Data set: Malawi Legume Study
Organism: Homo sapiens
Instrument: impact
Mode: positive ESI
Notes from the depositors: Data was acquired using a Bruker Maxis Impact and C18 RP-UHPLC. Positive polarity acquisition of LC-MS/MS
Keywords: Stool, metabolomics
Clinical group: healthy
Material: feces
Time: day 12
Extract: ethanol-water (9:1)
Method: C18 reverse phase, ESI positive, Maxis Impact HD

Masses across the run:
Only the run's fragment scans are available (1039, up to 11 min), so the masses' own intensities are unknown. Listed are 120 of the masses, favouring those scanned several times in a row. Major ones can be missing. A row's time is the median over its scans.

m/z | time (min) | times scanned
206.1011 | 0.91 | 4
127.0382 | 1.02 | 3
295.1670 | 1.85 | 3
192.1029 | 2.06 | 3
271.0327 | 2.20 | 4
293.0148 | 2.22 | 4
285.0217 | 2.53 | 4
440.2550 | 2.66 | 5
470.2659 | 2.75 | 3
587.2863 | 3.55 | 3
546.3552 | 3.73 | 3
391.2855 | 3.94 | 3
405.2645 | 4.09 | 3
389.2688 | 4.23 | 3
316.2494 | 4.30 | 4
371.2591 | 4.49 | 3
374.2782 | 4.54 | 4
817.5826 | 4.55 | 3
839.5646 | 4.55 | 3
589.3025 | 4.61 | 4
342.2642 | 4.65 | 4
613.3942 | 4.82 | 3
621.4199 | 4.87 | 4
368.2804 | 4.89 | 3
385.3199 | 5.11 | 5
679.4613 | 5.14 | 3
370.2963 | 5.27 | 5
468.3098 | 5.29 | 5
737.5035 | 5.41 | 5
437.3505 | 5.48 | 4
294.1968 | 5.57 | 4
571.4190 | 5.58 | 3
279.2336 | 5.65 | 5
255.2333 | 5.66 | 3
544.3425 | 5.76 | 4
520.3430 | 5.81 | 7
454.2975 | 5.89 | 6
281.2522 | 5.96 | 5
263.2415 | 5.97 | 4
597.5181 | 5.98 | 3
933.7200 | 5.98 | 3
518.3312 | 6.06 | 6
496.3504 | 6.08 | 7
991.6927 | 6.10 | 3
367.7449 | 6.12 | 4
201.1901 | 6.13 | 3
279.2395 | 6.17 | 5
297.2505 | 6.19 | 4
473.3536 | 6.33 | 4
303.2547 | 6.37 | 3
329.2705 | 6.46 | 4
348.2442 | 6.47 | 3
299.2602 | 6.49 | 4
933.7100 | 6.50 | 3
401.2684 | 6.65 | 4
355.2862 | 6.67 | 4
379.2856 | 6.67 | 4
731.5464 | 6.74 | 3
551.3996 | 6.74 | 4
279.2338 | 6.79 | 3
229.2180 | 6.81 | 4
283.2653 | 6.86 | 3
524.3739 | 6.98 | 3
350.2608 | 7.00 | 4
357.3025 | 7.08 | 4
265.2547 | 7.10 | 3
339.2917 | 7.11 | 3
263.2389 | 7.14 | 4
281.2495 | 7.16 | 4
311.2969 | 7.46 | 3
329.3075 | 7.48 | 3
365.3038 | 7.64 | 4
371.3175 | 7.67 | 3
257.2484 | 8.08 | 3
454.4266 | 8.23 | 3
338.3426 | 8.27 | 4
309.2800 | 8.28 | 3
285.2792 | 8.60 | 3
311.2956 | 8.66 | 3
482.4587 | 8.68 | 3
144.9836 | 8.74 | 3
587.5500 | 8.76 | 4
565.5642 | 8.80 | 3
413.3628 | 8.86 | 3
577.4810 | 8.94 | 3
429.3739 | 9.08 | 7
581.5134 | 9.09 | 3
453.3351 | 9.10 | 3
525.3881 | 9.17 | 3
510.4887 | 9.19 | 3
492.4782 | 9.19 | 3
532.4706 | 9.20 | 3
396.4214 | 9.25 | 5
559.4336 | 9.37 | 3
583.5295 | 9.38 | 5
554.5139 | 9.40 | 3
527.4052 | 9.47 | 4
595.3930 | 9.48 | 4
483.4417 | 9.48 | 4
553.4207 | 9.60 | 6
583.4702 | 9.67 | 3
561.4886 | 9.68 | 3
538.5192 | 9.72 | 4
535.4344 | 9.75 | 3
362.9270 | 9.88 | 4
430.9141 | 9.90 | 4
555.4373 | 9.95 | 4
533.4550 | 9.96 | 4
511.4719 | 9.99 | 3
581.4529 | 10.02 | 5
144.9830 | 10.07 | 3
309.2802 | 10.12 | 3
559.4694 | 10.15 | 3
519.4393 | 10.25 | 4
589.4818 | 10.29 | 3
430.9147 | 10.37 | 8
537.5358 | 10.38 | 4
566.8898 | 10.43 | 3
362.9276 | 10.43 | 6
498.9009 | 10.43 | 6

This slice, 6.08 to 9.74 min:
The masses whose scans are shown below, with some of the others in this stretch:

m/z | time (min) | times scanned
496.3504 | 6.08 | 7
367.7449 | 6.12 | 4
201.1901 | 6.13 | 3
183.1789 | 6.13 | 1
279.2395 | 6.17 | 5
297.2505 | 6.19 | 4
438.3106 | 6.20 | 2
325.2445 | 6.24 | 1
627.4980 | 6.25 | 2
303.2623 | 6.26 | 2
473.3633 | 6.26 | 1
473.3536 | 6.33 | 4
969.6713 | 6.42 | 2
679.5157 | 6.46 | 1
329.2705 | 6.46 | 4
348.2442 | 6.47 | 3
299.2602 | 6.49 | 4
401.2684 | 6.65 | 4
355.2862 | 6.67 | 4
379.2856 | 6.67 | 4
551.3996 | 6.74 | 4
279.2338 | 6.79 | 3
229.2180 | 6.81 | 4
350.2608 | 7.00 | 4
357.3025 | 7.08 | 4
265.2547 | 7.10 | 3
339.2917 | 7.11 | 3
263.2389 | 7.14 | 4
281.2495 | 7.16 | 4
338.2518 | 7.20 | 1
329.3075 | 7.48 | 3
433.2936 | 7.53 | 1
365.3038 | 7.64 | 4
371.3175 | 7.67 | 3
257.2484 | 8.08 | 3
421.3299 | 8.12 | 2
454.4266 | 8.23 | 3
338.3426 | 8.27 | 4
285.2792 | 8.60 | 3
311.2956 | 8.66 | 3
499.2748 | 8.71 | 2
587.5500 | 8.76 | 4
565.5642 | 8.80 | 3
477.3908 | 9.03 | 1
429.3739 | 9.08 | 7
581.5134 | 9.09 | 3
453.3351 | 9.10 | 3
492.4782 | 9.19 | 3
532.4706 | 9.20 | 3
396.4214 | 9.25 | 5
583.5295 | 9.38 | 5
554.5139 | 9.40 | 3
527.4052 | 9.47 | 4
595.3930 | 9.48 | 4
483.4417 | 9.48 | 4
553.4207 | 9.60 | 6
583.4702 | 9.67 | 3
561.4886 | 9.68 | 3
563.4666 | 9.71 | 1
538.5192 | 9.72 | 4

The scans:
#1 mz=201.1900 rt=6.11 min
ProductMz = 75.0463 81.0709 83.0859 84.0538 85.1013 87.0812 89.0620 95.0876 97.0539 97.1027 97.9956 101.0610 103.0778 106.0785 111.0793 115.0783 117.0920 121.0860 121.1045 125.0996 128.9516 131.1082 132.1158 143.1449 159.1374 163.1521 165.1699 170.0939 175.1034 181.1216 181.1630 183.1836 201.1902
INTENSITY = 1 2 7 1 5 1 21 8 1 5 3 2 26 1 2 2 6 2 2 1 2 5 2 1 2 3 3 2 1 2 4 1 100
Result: Neutral losses: 2 H2O to 165.1699.

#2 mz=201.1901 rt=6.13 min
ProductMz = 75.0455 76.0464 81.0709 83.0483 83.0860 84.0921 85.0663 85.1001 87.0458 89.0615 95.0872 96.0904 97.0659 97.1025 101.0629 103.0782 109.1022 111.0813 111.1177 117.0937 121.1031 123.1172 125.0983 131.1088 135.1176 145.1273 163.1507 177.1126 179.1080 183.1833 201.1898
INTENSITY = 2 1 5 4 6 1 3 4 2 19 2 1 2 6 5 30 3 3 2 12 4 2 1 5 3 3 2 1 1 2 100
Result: Not annotated.

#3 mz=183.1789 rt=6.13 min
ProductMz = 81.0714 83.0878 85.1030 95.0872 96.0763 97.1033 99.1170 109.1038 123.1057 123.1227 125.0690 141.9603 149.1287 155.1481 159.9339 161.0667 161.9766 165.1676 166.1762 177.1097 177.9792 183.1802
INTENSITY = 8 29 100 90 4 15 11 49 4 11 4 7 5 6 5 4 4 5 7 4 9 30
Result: Unassigned.

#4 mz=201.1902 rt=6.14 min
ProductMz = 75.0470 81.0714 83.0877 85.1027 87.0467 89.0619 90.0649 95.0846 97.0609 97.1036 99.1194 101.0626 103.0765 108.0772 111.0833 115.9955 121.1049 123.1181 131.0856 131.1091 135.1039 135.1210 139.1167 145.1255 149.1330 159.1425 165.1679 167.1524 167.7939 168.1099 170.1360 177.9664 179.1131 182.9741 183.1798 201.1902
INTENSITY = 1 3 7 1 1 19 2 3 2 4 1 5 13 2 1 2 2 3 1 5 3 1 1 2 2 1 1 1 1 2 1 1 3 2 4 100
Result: Neutral losses: H2O to 183.1798.

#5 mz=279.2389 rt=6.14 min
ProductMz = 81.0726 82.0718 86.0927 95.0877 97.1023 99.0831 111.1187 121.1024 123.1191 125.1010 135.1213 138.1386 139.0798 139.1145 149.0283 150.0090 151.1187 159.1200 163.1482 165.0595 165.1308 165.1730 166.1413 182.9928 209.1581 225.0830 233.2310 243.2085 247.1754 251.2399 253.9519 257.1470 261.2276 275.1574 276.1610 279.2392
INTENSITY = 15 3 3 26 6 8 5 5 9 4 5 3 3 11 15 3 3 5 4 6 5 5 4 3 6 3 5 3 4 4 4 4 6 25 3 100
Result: Neutral losses: H2O to 261.2276.

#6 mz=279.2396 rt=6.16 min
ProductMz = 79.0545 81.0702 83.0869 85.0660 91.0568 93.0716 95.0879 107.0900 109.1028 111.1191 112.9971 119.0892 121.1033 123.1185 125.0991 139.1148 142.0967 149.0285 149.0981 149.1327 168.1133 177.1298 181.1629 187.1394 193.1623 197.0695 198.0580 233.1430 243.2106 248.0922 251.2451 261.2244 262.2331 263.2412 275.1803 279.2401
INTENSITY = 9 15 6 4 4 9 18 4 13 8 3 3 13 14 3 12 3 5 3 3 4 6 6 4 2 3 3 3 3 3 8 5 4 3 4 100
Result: Neutral losses: CO to 251.2451. Fragments with one fitting formula: 83.0869 C6H11+, 79.0545 C6H7+.

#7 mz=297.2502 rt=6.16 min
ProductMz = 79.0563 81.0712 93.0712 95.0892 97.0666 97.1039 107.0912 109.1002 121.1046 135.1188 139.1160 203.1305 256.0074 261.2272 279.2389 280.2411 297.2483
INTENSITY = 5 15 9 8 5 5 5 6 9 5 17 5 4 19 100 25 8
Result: Neutral losses: H2O to 279.2389, 2 H2O to 261.2272. Fragments with one fitting formula: 93.0712 C7H9+, 81.0712 C6H9+.

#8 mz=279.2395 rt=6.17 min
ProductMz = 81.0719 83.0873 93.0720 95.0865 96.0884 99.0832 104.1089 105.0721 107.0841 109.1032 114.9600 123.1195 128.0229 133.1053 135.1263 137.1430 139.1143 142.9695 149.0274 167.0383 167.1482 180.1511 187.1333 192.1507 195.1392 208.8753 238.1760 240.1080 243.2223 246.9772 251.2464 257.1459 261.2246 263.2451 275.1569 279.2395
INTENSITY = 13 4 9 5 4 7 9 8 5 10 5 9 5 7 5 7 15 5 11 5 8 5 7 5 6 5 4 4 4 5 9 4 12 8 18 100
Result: Fragments with one fitting formula: 104.1089 C5H14NO+.

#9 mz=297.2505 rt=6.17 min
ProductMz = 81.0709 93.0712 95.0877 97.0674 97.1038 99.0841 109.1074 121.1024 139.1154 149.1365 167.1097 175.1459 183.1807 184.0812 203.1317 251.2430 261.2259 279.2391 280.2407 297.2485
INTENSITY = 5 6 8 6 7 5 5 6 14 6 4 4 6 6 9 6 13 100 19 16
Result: Neutral losses: H2O to 279.2391. Fragments with one fitting formula: 93.0712 C7H9+, 81.0709 C6H9+.

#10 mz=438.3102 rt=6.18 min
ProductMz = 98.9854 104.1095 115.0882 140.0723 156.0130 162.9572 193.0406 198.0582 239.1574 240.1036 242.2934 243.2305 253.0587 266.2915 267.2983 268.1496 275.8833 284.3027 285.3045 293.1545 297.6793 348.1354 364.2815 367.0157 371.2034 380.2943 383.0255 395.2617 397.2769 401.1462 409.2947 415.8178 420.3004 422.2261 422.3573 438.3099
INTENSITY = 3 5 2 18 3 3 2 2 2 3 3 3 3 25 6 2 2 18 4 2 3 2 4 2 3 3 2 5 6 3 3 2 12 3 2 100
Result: Neutral losses: H2O to 420.3004. Fragments with one fitting formula: 115.0882 C5H11N2O+.

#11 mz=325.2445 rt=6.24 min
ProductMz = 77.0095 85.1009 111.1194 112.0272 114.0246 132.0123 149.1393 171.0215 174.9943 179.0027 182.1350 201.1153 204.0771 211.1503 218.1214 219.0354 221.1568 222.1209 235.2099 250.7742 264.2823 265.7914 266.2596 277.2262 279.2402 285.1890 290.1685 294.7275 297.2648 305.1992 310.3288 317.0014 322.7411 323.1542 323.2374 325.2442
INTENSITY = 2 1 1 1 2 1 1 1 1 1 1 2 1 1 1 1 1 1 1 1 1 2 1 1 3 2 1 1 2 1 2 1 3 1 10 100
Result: Neutral losses: CH2O2 to 279.2402. Fragments with one fitting formula: 149.1393 C5H17N4O+, 85.1009 C6H13+.

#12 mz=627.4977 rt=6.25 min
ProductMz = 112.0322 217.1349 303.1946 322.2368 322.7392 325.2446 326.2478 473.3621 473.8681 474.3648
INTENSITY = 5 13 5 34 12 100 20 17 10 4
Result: Candidate ion formulas, none certain: C35H67N2O7+, score 0.11.

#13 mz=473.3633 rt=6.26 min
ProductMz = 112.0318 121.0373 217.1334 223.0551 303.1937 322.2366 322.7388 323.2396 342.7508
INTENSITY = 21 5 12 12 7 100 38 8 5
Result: Tentative composition C30H49O4+. This ion alone may not settle the call. Much of the strong signal is not assigned to this ion.

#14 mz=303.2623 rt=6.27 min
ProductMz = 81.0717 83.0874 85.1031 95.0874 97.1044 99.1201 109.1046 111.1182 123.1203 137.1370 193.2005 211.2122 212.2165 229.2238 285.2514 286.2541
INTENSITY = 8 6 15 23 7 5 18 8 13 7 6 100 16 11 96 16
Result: Neutral losses: H2O to 285.2514. Fragments with one fitting formula: 95.0874 C7H11+, 85.1031 C6H13+, 83.0874 C6H11+, 81.0717 C6H9+.

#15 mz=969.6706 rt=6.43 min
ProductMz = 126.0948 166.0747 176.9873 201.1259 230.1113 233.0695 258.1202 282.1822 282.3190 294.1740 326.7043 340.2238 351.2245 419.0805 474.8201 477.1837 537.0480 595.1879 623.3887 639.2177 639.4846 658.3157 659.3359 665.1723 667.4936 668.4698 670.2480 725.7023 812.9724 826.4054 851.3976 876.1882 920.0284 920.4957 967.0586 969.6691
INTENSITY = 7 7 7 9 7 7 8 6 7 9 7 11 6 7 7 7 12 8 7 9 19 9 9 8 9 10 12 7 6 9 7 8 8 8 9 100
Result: Composition C48H98NaO17+; not identified further. This ion alone may not settle the call.

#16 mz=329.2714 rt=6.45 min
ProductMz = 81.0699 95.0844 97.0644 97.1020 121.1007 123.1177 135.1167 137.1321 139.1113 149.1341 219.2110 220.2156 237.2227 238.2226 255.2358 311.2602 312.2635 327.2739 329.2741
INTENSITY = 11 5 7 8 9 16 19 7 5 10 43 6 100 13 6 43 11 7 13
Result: Probably MG 16:1, C19H36O4, as [M+H]+. Confidence 0.77.
Peak assignments:
  81.0699 C6H9+
  97.0644 C6H9O+
  97.1020 C7H13+
  121.1007 C9H13+
  123.1177 C9H15+
  135.1167 C10H15+
  137.1321 C10H17+
  139.1113 C9H15O+
  149.1341 C11H17+
  219.2110 C16H27+
  237.2227 C16H29O+ (C3H8O3 lost)
  311.2602 C19H35O3+ (H2O lost)
  329.2741 precursor

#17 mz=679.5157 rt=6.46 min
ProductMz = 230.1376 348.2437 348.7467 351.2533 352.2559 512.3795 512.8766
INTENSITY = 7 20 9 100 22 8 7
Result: Elutes with scan 16, and together they fit one molecule, C19H36O4, as [M+H]+ there and [2M+Na]+ here. So this ion is probably C38H72NaO8+.

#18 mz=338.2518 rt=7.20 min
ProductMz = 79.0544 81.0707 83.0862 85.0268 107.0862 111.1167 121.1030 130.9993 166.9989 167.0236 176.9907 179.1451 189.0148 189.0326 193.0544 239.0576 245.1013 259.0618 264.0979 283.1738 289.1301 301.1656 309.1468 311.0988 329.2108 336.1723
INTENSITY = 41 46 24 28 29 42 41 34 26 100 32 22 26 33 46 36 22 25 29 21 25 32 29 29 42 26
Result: Fragments with one fitting formula: 121.1030 C9H13+, 111.1167 C8H15+, 107.0862 C8H11+, 83.0862 C6H11+, 81.0707 C6H9+.

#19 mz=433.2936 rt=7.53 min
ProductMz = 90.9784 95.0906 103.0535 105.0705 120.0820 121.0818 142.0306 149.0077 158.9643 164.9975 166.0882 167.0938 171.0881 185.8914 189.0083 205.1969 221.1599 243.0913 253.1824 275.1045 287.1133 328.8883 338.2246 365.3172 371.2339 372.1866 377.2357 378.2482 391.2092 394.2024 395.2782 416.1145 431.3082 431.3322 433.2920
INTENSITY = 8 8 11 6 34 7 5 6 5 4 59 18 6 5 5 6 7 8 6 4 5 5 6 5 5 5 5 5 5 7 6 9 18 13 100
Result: Fragments with one fitting formula: 120.0820 C8H10N+, 105.0705 C8H9+.

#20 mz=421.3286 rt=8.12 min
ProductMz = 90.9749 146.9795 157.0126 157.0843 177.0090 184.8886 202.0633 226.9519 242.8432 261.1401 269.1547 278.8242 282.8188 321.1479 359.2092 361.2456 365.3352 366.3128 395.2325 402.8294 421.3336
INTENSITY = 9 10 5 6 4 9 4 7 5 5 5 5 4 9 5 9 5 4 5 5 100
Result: Tentative composition C24H46NaO4+. This ion alone may not settle the call.

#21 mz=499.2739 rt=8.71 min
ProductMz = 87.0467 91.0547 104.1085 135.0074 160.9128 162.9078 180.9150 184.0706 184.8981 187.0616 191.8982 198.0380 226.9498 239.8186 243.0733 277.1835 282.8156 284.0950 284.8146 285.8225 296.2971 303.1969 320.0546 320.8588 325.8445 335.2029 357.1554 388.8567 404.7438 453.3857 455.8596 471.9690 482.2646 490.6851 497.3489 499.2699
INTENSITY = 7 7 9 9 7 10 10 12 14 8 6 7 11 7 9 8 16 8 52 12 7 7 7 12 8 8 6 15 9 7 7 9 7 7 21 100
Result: Fragments with one fitting formula: 104.1085 C5H14NO+, 91.0547 C7H7+.

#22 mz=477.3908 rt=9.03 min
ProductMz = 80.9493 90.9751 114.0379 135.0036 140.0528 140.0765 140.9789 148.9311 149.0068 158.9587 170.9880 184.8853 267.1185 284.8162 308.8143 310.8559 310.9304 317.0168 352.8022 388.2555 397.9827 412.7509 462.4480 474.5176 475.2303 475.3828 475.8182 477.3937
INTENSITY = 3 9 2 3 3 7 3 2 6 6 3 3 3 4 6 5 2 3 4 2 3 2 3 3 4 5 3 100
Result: Tentative composition C28H54NaO4+. This ion alone may not settle the call.

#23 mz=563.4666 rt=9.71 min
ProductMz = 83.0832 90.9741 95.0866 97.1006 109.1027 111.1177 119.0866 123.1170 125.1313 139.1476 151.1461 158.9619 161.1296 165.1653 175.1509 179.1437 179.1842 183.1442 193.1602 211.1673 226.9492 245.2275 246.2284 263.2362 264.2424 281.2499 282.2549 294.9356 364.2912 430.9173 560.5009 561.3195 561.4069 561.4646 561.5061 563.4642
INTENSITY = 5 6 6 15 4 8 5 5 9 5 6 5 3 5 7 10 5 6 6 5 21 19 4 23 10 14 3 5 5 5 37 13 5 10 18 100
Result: Fragments with one fitting formula: 165.1653 C12H21+, 139.1476 C10H19+, 119.0866 C9H11+, 111.1177 C8H15+, 109.1027 C8H13+, 97.1006 C7H13+, 95.0866 C7H11+.

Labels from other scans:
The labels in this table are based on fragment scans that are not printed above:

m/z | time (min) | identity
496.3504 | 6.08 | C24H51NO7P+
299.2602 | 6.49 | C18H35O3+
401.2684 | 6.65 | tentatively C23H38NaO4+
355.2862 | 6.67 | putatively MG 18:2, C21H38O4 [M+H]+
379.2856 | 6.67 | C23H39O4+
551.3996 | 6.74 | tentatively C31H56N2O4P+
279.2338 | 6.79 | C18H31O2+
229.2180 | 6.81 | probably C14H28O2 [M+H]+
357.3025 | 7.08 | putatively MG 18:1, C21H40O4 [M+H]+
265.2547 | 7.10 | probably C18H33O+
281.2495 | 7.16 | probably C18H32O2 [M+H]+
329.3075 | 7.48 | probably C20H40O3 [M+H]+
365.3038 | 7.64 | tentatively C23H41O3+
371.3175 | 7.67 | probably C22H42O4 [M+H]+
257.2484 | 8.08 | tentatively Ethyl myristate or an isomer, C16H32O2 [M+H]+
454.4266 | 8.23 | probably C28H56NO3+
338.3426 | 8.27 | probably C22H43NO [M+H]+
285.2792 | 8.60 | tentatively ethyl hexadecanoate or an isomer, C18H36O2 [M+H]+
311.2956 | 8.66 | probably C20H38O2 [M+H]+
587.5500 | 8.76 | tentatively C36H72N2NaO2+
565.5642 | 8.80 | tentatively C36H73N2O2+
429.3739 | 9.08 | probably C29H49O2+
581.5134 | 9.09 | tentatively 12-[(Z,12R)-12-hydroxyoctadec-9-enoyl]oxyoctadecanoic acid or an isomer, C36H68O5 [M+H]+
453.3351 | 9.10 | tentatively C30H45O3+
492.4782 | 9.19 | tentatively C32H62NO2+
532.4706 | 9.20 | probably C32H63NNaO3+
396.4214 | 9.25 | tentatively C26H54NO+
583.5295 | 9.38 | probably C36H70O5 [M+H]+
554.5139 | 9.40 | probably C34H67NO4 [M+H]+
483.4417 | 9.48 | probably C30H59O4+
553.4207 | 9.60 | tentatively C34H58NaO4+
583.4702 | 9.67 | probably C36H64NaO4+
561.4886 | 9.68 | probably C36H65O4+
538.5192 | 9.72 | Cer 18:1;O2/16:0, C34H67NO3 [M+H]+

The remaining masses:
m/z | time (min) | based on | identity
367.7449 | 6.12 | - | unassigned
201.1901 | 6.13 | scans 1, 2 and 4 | unassigned
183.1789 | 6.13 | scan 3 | unassigned
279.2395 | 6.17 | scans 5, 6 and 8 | unassigned
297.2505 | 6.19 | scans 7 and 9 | unassigned
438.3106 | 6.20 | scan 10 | unassigned
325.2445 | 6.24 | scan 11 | unassigned
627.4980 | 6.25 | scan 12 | unassigned
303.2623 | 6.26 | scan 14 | unassigned
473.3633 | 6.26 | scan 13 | tentatively C30H49O4+ (the spectrum may be mixed)
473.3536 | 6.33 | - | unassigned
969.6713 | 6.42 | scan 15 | probably C48H98NaO17+
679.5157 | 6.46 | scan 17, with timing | probably [2M+Na]+ of the molecule that gives 329.2705 (likely MG 16:1)
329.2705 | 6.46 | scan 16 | likely MG 16:1, C19H36O4 [M+H]+
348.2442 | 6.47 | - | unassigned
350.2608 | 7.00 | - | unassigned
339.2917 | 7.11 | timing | probably [M+H-H2O]+ of the molecule that gives 357.3025 (putatively MG 18:1)
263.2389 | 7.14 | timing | probably [M+H-H2O]+ of the molecule that gives 281.2495 (C18H32O2)
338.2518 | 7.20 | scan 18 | unassigned
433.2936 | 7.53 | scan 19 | unassigned
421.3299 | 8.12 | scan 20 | tentatively C24H46NaO4+
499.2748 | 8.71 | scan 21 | unassigned
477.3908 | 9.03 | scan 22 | tentatively C28H54NaO4+
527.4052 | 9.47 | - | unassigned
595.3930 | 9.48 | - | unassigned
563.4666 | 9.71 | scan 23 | unassigned

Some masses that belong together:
- At 6.46 min, 2 masses probably come from one molecule, likely MG 16:1 (C19H36O4): 329.2705 [M+H]+ and 679.5157 [2M+Na]+.
- At 7.08 min, 2 masses probably come from one molecule, putatively MG 18:1 (C21H40O4): 357.3025 [M+H]+ and 339.2917 [M+H-H2O]+.
- At 7.16 min, 2 masses probably come from one molecule, C18H32O2: 281.2495 [M+H]+ and 263.2389 [M+H-H2O]+.